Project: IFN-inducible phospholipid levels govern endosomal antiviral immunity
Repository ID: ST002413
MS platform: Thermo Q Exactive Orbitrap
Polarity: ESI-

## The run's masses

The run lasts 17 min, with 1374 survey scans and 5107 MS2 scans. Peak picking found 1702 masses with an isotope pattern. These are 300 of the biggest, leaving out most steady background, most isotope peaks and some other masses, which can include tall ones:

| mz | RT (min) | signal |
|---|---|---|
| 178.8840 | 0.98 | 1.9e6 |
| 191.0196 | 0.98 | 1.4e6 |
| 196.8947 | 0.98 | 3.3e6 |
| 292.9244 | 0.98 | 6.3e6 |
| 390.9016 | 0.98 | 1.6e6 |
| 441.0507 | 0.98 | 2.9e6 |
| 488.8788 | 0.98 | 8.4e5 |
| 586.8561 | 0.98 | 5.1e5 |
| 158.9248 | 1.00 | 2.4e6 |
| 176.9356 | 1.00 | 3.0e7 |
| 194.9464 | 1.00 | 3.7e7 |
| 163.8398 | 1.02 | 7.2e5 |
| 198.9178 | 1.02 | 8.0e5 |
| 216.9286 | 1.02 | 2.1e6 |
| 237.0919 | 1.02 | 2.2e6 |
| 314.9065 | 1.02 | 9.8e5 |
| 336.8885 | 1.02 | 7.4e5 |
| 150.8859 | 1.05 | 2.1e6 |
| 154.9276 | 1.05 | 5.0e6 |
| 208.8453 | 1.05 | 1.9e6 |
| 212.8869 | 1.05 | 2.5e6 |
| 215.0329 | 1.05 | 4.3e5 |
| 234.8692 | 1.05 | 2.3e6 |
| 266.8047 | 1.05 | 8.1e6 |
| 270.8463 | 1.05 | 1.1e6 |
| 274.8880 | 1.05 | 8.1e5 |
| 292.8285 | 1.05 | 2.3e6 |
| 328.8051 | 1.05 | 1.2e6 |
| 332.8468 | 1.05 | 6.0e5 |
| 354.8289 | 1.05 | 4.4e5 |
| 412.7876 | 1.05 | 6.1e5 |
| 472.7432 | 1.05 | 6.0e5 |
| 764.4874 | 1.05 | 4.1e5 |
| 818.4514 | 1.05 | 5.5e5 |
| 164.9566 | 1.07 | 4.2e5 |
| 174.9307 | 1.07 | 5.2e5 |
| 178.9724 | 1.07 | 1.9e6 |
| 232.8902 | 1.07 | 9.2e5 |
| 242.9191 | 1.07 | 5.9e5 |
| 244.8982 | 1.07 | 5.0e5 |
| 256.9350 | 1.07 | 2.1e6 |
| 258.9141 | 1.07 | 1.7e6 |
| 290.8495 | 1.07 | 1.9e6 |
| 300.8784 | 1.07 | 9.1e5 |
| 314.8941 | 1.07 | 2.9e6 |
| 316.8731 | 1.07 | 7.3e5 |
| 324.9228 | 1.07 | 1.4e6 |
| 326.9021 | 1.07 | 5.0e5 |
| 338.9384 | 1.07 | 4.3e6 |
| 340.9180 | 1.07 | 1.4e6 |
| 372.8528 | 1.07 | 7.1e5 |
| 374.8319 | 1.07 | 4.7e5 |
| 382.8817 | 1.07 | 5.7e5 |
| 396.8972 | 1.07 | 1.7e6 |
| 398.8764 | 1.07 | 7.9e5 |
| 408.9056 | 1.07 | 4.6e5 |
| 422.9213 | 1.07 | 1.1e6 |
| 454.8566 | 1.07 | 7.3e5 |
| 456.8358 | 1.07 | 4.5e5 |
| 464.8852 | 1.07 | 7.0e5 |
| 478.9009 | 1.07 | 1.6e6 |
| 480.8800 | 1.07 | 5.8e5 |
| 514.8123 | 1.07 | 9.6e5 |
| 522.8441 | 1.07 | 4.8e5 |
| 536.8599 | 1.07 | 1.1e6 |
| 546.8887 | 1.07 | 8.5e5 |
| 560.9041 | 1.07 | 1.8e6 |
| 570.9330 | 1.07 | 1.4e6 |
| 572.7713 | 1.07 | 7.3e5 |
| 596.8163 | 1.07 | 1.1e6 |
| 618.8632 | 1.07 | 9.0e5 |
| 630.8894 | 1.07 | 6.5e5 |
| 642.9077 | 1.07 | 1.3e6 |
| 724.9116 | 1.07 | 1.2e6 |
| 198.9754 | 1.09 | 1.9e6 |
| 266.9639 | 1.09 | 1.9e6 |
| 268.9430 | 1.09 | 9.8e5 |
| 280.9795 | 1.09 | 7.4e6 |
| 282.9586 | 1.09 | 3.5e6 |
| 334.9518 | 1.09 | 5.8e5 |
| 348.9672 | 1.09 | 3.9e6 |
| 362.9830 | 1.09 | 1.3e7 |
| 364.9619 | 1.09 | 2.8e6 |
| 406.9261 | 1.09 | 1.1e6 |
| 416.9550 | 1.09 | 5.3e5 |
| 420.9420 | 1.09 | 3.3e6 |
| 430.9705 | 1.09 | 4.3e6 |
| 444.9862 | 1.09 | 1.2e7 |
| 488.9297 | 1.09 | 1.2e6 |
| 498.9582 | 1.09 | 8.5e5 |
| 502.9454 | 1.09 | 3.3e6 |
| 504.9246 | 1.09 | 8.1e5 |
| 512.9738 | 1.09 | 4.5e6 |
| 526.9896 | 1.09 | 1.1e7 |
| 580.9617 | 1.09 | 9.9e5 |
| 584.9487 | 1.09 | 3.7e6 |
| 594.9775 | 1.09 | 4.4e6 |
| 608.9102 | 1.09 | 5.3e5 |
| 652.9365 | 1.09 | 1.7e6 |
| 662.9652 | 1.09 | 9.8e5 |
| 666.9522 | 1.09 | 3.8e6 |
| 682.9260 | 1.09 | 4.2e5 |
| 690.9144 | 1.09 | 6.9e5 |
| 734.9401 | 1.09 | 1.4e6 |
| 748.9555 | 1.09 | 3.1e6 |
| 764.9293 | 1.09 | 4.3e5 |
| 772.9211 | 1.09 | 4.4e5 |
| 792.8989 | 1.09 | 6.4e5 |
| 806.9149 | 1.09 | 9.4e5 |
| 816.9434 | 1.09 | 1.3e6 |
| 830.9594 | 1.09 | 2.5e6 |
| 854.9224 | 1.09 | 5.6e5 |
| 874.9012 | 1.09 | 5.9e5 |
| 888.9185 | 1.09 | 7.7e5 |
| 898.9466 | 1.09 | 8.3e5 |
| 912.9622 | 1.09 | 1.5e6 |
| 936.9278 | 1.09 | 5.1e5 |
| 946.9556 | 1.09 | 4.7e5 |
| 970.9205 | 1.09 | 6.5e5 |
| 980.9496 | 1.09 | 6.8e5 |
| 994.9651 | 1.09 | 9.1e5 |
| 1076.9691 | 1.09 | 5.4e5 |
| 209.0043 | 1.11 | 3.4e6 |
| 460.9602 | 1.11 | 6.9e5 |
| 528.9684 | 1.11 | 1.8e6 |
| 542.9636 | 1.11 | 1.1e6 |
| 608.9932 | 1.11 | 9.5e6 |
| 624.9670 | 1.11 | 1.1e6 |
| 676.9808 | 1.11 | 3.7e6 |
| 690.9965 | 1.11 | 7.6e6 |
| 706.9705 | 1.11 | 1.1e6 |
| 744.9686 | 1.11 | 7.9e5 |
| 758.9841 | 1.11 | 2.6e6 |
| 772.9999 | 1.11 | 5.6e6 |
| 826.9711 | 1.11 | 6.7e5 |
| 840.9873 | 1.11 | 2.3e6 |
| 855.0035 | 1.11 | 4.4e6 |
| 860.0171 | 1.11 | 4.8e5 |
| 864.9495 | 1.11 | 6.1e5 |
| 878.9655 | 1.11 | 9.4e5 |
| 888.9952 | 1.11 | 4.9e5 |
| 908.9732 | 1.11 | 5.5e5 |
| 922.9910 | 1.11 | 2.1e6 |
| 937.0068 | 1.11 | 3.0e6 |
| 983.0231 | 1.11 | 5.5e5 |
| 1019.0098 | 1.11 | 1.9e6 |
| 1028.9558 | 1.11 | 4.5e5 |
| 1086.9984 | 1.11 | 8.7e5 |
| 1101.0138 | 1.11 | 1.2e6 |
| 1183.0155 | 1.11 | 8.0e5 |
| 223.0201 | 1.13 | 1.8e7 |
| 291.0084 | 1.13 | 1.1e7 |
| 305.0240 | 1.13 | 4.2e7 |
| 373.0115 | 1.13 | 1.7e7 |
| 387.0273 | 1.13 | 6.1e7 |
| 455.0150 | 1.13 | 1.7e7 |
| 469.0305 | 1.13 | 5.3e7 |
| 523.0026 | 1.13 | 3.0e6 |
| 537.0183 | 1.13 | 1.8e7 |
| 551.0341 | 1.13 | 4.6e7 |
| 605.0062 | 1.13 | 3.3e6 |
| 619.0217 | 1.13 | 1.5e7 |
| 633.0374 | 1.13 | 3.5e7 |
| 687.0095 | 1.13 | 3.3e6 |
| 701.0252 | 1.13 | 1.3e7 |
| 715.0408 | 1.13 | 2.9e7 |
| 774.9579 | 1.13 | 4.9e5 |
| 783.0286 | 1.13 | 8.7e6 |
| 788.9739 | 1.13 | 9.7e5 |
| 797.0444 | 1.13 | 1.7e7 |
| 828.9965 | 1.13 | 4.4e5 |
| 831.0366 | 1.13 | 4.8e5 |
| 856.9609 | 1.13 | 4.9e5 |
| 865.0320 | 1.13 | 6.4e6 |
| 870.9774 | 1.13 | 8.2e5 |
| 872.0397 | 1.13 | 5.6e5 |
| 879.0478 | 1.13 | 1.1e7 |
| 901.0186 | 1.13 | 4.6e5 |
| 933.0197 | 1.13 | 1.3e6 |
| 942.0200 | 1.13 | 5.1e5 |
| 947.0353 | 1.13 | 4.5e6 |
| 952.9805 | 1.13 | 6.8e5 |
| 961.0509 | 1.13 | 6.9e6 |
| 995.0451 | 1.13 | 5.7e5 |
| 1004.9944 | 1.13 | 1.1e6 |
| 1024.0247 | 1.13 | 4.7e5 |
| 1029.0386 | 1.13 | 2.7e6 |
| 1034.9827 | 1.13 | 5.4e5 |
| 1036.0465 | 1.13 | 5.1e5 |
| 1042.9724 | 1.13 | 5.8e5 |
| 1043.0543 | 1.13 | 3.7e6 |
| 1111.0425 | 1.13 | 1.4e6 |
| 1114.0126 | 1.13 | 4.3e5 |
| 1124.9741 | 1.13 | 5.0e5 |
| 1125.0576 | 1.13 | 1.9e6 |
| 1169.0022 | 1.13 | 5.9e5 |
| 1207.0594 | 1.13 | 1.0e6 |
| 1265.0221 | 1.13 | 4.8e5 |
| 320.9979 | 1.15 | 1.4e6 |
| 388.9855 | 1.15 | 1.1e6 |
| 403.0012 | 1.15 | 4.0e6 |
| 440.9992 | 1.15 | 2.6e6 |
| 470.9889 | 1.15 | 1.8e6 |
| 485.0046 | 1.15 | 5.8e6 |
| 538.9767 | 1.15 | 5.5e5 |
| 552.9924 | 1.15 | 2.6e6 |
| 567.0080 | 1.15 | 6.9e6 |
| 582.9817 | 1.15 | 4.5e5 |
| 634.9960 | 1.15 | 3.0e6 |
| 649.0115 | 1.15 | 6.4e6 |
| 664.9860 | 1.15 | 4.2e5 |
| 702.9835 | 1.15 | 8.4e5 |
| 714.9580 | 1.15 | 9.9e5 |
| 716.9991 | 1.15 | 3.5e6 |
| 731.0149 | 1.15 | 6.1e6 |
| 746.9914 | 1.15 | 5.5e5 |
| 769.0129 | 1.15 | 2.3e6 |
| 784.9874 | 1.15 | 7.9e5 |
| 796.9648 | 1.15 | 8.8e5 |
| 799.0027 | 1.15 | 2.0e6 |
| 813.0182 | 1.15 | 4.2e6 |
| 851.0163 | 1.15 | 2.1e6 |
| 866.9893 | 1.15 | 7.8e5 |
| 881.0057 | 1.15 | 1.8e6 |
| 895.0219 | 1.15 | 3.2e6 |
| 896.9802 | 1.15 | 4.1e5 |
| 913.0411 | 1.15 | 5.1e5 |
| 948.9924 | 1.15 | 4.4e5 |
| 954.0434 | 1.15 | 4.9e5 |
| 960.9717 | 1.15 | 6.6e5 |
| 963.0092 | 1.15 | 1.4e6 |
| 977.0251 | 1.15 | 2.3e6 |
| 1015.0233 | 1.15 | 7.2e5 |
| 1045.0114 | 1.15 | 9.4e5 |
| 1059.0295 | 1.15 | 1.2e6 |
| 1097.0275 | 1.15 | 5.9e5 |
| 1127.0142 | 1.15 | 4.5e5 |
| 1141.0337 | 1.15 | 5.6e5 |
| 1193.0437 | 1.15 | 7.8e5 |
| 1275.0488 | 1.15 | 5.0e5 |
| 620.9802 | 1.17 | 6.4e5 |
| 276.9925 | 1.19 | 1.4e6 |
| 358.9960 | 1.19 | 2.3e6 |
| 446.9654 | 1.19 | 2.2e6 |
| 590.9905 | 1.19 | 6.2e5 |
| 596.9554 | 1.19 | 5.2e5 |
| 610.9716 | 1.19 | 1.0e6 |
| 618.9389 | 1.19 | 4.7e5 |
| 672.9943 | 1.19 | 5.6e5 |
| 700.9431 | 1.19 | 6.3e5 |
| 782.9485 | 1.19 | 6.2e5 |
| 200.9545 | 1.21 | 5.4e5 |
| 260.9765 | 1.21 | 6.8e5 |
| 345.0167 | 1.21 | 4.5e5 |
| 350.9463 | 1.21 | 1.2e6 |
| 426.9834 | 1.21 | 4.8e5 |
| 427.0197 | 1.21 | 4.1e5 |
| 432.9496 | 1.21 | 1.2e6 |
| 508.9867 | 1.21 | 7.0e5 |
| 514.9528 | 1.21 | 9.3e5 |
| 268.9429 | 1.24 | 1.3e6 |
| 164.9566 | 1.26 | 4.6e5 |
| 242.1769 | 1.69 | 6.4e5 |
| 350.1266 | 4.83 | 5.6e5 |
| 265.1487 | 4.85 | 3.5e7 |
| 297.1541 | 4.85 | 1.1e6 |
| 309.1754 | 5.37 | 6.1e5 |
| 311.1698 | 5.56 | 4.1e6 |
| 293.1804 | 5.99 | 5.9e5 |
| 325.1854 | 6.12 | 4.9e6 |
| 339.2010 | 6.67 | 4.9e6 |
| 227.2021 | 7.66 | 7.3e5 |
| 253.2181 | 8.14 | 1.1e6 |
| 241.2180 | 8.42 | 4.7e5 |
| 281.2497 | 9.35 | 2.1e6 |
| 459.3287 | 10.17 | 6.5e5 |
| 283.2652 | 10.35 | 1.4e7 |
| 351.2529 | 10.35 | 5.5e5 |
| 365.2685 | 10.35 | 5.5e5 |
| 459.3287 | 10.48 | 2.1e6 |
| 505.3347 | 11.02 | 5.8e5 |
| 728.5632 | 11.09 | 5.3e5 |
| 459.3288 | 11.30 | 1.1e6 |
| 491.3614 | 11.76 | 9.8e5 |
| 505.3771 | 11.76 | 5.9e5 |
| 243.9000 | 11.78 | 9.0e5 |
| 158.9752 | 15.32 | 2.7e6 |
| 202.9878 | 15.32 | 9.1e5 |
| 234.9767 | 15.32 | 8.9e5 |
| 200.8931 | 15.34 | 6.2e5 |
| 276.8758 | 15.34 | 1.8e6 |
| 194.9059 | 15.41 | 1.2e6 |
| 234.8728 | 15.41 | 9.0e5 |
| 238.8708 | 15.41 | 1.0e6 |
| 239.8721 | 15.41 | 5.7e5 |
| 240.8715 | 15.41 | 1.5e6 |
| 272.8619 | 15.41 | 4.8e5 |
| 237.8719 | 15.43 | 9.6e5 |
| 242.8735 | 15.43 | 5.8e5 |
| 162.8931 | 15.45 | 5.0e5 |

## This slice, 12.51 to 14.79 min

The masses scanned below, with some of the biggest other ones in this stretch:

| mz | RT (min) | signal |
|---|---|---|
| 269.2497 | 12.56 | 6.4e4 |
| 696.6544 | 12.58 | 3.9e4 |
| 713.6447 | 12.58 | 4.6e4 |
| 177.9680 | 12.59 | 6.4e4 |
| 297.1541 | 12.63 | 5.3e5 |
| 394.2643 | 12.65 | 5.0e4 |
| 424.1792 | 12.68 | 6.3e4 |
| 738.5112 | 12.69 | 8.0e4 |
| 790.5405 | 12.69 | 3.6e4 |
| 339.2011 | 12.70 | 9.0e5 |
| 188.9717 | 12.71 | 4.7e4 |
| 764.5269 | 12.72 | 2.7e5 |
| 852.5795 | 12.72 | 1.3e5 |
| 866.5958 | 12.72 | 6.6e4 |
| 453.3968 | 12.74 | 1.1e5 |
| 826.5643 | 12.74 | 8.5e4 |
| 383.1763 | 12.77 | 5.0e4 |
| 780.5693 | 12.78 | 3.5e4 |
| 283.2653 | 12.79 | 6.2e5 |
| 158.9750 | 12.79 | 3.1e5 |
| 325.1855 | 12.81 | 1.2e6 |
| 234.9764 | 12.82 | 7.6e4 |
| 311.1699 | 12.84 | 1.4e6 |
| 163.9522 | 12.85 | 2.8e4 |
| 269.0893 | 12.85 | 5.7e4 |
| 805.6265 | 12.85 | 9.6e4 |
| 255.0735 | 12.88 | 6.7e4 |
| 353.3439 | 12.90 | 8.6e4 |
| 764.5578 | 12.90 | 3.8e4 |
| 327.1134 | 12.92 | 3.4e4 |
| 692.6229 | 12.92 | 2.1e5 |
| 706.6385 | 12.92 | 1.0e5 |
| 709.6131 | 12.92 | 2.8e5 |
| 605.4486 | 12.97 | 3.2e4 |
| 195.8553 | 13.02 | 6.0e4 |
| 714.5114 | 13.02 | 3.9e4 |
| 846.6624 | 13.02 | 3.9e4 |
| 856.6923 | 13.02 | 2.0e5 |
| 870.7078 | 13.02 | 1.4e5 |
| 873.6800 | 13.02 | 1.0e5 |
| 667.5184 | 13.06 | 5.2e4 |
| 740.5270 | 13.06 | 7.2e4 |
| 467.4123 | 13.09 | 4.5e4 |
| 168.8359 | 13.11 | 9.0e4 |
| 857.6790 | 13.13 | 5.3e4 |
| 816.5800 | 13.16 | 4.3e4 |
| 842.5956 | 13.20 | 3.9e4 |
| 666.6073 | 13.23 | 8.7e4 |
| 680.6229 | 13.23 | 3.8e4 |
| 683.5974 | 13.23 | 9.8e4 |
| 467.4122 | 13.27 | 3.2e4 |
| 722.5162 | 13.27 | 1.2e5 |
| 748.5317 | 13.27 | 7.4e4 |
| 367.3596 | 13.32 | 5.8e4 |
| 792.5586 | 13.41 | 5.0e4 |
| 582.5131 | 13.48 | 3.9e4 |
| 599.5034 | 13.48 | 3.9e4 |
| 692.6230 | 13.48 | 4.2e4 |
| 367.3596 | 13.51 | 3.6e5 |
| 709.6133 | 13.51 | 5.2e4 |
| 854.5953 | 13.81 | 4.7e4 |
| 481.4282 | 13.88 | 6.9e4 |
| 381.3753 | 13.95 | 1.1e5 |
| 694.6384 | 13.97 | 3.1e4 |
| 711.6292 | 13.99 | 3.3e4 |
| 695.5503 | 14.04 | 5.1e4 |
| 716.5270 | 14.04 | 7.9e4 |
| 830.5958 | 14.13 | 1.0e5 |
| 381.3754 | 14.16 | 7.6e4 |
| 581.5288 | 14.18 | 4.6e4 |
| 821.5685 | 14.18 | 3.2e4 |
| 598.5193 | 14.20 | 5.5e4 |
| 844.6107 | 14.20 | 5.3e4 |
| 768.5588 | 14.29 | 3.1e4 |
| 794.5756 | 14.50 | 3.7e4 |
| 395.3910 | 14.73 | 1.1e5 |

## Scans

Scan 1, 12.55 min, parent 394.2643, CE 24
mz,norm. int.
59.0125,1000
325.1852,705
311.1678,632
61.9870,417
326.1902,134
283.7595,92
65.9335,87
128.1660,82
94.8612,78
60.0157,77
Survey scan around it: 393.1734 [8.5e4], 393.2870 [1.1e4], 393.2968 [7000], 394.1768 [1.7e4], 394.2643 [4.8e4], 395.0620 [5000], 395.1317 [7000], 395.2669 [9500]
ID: Formula candidates: C19H40NO5S-, score 0.13.

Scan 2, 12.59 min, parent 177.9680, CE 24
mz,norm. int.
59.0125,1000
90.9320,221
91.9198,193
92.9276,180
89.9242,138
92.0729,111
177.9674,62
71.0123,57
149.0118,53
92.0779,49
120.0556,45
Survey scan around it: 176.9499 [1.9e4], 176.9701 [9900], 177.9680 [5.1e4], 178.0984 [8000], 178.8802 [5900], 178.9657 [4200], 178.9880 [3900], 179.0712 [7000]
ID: Likely inorganic or metal-containing ion. (p = 0.80)

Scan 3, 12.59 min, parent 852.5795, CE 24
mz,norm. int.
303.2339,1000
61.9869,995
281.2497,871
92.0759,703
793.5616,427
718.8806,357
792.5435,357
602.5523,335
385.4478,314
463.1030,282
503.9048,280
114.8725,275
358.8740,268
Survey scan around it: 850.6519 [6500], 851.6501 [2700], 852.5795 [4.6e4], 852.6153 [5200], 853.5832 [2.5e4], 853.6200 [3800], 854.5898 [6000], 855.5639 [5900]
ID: Best ion formula, uncertain: C47H83NO10P-. (p = 0.79). Likely class: Glycerophospholipids.
Peaks: 281.2497 C18H33O2- | 303.2339 C20H31O2- | 602.5523 C39H72NO3-

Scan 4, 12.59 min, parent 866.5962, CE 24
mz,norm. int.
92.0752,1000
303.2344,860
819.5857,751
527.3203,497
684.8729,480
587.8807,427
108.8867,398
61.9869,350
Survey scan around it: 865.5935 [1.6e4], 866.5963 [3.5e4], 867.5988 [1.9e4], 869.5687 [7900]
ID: Ion formula C48H85NO10P-; adduct and structure open. A better scan would help confirm this.

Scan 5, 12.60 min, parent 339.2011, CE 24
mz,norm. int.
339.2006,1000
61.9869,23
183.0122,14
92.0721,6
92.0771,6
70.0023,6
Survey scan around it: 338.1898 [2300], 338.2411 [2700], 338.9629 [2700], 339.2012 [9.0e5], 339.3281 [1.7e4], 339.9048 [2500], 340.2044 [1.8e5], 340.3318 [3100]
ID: Best ion formula, uncertain: C19H31O3S-. A better scan would help confirm this.

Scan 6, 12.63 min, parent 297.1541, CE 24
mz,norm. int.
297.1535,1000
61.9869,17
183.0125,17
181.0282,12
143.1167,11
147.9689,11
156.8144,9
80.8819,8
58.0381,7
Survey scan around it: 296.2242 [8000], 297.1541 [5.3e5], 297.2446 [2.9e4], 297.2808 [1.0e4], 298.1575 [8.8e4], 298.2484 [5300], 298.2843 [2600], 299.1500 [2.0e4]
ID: Ion formula C16H25O3S-; adduct and structure open. A better scan would help confirm this.

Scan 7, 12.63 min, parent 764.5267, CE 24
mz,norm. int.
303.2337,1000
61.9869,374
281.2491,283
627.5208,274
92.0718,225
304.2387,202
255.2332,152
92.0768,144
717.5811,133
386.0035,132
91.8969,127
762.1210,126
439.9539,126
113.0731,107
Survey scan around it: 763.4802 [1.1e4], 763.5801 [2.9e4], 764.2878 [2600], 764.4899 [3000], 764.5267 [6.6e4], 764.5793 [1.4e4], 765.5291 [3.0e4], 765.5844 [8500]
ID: Best ion formula, uncertain: C43H75NO8P-. (p = 0.74). Likely class: Glycerophospholipids.
Peaks: 92.0718 C3H10NO2- | 255.2332 C16H31O2- | 281.2491 C18H33O2- | 303.2337 C20H31O2-

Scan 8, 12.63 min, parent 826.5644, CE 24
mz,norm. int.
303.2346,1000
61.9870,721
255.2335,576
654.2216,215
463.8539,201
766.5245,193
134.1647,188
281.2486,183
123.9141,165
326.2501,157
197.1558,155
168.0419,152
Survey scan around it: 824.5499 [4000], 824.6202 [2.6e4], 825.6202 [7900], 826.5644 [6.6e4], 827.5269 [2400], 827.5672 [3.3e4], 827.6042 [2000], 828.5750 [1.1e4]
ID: Best ion formula, uncertain: C45H81NO10P-. (p = 0.74).
Peaks: 197.1558 C12H21O2- | 255.2335 C16H31O2- | 281.2486 C18H33O2- | 303.2346 C20H31O2-

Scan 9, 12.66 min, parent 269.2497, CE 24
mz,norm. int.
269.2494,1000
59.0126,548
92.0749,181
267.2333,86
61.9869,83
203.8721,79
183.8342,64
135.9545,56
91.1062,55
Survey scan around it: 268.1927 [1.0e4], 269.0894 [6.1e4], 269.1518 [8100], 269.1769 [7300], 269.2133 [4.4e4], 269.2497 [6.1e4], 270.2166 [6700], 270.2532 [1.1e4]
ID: Ion formula C17H33O2-; adduct and structure open. The spectrum may be mixed.

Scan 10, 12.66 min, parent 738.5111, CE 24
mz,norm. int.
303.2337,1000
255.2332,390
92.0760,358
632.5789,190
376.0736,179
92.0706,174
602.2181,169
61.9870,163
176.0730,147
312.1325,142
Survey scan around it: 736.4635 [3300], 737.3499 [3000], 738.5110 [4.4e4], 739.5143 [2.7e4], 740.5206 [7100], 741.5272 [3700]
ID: Best ion formula, uncertain: C41H73NO8P-. (p = 0.69).
Peaks: 92.0706 C3H10NO2- | 176.0730 C10H10NO2- | 255.2332 C16H31O2- | 303.2337 C20H31O2-

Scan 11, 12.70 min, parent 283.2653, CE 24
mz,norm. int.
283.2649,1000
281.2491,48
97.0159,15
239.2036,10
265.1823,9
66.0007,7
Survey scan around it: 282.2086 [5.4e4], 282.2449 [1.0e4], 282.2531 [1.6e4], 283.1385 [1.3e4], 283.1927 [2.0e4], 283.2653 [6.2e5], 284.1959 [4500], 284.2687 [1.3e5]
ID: Ion formula C18H35O2-; adduct and structure open. Possibly formed in the source.

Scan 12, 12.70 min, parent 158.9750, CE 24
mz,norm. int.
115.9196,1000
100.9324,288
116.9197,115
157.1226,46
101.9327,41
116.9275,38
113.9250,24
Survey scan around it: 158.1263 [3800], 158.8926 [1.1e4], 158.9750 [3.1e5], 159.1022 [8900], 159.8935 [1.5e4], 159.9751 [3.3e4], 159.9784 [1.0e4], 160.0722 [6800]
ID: Likely inorganic or metal-containing ion. (p = 0.80)

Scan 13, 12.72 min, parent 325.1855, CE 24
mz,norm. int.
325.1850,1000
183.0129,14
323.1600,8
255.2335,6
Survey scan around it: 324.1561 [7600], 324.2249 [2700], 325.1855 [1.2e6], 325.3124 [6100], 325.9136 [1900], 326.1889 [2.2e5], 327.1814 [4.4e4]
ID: Ion C18H29O3S-, likely [M-H]- of C18H30O3S; structure open. A better scan would help confirm this. (p = 0.87).
Structure candidates for C18H30O3S [M-H]-, most likely first: Dodecylbenzenesulfonic acid, CCCCCCCCCCCCc1ccc(S(=O)(=O)O)cc1: 0.21 | 4-dodecan-3-ylbenzenesulfonic acid, CCCCCCCCCC(CC)c1ccc(S(=O)(=O)O)cc1: 0.11 | 2-dodecylbenzenesulfonic acid, CCCCCCCCCCCCc1ccccc1S(=O)(=O)O: 0.09 | 3-dodecylbenzenesulfonic acid, CCCCCCCCCCCCc1cccc(S(=O)(=O)O)c1: 0.08 | 4-dodecan-2-ylbenzenesulfonic acid, CCCCCCCCCCC(C)c1ccc(S(=O)(=O)O)cc1: 0.06 | other: 0.45
Peaks: 183.0129 C8H7O3S- (loss of C10H22) | 325.1850 C18H29O3S- (precursor)

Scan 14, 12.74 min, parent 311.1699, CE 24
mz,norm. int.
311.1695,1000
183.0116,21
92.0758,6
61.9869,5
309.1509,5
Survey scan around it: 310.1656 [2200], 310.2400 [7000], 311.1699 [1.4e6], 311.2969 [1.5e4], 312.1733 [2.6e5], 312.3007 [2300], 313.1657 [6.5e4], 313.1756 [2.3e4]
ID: Ion formula C17H27O3S-; adduct and structure open. (p = 0.96). Likely class: Benzene and substituted derivatives. A better scan would help confirm this.
Peaks: 183.0116 C8H7O3S- (loss of C9H20) | 311.1695 C17H27O3S- (precursor)

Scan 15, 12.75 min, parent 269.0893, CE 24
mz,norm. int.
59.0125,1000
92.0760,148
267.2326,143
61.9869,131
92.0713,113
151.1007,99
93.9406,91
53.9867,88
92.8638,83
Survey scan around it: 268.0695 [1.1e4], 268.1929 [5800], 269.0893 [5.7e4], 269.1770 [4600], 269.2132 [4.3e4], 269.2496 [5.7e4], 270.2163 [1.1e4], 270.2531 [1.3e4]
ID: Not annotated. The spectrum may be mixed.

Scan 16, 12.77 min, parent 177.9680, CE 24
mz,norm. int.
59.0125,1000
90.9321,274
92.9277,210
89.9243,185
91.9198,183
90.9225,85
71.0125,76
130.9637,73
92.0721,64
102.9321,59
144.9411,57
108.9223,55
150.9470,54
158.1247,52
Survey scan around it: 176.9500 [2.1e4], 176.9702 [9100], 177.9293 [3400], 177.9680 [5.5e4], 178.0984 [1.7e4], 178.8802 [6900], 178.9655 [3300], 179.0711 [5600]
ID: Likely inorganic or metal-containing ion. (p = 0.80)

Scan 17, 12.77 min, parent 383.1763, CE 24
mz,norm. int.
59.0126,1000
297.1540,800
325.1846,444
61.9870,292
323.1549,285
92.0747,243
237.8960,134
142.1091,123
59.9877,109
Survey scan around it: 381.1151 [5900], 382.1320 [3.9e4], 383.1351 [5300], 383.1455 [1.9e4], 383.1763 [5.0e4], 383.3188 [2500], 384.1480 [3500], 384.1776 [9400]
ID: Precursor loses C2H4O2 to 323.1549.

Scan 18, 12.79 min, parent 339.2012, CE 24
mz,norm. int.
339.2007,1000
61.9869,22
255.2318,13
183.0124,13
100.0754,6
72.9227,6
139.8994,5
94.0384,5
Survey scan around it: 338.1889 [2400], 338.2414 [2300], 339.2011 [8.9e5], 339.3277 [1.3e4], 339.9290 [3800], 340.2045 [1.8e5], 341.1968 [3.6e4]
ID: Best ion formula, uncertain: C19H31O3S-. A better scan would help confirm this.

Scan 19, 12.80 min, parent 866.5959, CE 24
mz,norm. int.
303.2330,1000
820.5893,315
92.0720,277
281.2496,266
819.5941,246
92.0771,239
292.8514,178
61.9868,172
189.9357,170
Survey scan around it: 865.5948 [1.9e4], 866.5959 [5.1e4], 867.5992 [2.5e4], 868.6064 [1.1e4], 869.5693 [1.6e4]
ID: Best ion formula, uncertain: C48H85NO10P-. (p = 0.55).
Peaks: 92.0720 C3H10NO2- | 281.2496 C18H33O2- | 303.2330 C20H31O2- | 820.5893 C47H83NO8P- (loss of CH2O2)

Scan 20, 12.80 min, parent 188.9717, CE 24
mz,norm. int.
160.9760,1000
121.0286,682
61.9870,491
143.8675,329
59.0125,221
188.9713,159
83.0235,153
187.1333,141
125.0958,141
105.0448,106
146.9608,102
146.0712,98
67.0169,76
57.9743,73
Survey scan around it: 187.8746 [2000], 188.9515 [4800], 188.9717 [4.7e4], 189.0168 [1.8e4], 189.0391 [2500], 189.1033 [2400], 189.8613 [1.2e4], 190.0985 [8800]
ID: Precursor loses CO to 160.9760, C2H2O to 146.9608.

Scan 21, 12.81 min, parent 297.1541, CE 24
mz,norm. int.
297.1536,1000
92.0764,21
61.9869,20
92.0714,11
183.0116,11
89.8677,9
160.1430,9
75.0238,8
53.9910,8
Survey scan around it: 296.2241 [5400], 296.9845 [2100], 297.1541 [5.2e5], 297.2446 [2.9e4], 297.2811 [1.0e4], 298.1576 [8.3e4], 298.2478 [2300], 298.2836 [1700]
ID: Ion formula C16H25O3S-; adduct and structure open. A better scan would help confirm this.

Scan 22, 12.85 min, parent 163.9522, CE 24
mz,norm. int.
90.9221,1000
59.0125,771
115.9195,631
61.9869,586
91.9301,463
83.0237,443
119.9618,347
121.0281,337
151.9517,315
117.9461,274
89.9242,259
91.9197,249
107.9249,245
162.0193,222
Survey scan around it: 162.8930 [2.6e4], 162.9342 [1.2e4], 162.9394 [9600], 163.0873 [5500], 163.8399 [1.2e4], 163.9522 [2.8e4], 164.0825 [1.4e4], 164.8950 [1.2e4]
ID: Likely inorganic or metal-containing ion. (p = 0.80) The spectrum may be mixed.

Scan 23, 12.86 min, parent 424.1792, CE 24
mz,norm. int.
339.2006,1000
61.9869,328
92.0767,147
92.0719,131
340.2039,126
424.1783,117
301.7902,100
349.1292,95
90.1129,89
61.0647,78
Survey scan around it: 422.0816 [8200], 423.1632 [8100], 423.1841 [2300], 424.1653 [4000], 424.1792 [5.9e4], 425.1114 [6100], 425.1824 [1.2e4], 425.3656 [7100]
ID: No annotation.

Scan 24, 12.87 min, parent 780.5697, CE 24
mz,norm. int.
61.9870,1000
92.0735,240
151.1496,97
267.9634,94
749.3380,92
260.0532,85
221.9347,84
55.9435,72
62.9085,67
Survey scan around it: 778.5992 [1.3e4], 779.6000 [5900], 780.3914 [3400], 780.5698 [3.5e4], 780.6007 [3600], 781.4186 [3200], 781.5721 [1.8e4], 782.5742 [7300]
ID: Not annotated.

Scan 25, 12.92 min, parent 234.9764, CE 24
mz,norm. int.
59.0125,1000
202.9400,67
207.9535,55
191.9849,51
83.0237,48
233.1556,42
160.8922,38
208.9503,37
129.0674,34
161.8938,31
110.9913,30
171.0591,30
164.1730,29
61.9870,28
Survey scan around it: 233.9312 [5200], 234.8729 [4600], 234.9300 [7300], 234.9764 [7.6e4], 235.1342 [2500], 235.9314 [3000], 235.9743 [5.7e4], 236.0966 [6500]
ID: Formula candidates: C6H4ClN2O6-, score 0.47.

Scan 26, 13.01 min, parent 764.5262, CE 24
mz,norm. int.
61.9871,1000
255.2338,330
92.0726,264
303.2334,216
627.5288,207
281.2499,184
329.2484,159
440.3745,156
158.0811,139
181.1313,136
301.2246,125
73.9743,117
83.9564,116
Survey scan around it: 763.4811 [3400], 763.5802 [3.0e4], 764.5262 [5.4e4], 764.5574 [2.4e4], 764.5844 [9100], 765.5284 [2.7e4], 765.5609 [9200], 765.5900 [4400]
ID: Ion formula C43H75NO8P-; adduct and structure open. (p = 0.98). Likely class: Glycerophospholipids. A better scan would help confirm this.
Peaks: 92.0726 C3H10NO2- | 158.0811 C7H12NO3- | 255.2338 C16H31O2- | 281.2499 C18H33O2- | 303.2334 C20H31O2- | 329.2484 C22H33O2- | 440.3745 C26H50NO4-

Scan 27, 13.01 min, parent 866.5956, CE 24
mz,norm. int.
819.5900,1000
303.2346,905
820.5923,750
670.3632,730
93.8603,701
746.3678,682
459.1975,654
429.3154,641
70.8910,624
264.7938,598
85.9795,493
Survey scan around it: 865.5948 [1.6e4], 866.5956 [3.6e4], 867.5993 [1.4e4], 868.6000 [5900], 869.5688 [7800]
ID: Best ion formula, uncertain: C48H85NO10P-.

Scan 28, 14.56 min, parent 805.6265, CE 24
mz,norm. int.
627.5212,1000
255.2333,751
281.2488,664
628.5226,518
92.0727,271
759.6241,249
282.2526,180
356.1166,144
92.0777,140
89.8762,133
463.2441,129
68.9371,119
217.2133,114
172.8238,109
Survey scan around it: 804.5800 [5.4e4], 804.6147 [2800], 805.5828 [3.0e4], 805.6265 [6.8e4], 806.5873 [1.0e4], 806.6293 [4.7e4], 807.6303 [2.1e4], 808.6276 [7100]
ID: Precursor loses CH2O2 to 759.6241.

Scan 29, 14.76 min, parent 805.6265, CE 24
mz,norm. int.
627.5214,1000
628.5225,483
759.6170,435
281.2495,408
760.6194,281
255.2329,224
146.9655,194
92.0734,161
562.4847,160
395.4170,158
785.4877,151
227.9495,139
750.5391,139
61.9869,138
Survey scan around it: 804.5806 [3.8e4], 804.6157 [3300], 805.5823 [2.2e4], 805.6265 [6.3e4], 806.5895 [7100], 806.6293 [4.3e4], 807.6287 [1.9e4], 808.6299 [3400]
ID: Precursor loses CH2O2 to 759.6170.

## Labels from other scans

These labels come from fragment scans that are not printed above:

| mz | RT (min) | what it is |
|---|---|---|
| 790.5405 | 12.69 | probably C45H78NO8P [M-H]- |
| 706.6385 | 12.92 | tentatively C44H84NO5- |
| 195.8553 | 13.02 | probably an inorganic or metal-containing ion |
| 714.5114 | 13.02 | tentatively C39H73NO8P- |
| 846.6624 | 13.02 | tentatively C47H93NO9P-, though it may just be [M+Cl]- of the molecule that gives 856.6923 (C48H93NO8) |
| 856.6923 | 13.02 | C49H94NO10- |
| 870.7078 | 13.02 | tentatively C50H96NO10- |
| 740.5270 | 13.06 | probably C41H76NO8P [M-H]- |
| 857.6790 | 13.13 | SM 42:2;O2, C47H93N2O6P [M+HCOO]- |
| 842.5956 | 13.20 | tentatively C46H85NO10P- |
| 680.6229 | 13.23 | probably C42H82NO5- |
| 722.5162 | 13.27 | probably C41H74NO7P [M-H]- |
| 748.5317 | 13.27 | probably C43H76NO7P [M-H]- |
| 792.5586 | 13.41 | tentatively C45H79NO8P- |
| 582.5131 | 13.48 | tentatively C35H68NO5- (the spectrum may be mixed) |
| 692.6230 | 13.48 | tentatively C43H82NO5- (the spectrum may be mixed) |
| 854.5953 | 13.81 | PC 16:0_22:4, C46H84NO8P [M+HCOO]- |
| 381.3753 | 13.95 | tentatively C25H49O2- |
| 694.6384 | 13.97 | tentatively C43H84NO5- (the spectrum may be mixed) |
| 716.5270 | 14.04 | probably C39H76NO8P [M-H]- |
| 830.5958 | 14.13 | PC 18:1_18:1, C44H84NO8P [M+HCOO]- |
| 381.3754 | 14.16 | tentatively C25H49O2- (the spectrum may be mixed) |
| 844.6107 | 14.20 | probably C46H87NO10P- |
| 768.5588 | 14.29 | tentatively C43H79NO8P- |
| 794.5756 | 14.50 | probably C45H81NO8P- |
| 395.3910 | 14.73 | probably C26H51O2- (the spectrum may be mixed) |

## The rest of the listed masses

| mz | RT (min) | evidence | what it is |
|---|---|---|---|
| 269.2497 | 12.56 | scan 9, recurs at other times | probably C17H33O2- (the spectrum may be mixed) (perhaps background, or a peak's tail) |
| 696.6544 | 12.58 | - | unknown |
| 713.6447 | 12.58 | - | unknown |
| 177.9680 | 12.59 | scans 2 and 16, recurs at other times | probably an inorganic or metal-containing ion (perhaps background, or a peak's tail) |
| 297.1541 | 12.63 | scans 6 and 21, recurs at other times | probably C16H25O3S- (perhaps background, or a peak's tail) |
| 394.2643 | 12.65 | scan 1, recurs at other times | unknown (perhaps background, or a peak's tail) |
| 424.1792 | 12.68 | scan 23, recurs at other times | unknown (perhaps background, or a peak's tail) |
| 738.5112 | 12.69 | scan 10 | tentatively C41H73NO8P- |
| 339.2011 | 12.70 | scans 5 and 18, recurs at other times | tentatively C19H31O3S- (perhaps background, or a peak's tail) |
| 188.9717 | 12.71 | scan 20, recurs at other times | unknown (perhaps background, or a peak's tail) |
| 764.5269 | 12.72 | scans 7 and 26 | tentatively C43H75NO8P- |
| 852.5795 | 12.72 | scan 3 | tentatively C47H83NO10P- |
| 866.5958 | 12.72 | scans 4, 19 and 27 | probably C48H85NO10P- |
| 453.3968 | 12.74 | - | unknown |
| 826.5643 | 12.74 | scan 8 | tentatively C45H81NO10P- |
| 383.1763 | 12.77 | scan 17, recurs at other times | unknown (perhaps background, or a peak's tail) |
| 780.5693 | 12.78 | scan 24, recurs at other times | unknown (perhaps background, or a peak's tail) |
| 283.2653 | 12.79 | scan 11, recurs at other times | probably C18H35O2- (perhaps background, or a peak's tail) |
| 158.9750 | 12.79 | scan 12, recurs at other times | probably an inorganic or metal-containing ion (perhaps background, or a peak's tail) |
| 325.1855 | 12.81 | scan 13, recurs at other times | probably C18H30O3S [M-H]- (perhaps background, or a peak's tail) |
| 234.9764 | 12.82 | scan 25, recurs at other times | unknown (perhaps background, or a peak's tail) |
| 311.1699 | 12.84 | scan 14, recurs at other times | probably C17H27O3S- (perhaps background, or a peak's tail) |
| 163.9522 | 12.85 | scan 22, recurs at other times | probably an inorganic or metal-containing ion (perhaps background, or a peak's tail) |
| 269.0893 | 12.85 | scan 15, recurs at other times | unknown (perhaps background, or a peak's tail) |
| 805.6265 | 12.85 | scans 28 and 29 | unknown |
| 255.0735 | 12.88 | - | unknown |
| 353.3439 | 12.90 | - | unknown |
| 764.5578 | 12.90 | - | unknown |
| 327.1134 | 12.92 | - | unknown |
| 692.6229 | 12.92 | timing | probably [M+HCOO]- of the molecule that gives 706.6385 (tentatively C42H81NO3) |
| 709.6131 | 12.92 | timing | probably [M+NO3]- of the molecule that gives 706.6385 (tentatively C42H81NO3) |
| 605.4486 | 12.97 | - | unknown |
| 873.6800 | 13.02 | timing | probably [M+NO3]- of the molecule that gives 856.6923 (C48H93NO8) |
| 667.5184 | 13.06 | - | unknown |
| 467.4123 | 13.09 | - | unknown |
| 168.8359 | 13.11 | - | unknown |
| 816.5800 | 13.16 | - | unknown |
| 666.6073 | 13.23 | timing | probably [M+HCOO]- of the molecule that gives 680.6229 (C40H79NO3) |
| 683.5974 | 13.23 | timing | probably [M+NO3]- of the molecule that gives 680.6229 (C40H79NO3) |
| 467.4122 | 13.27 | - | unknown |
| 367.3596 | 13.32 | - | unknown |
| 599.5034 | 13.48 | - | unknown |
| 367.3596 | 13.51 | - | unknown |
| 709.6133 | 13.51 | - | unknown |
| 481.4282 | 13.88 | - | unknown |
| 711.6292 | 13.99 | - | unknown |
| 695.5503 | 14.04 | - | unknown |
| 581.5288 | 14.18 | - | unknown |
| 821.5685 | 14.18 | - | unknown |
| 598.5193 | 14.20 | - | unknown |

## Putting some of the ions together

- At 12.92 min, 3 masses probably come from one molecule, C42H81NO3: 706.6385 [M+CH3COO]-, 692.6229 [M+HCOO]- and 709.6131 [M+NO3]-.
- At 13.02 min, 2 masses probably come from one molecule, C48H93NO8: 856.6923 [M+HCOO]- and 873.6800 [M+NO3]-.
- At 13.23 min, 3 masses probably come from one molecule, C40H79NO3: 680.6229 [M+CH3COO]-, 666.6073 [M+HCOO]- and 683.5974 [M+NO3]-.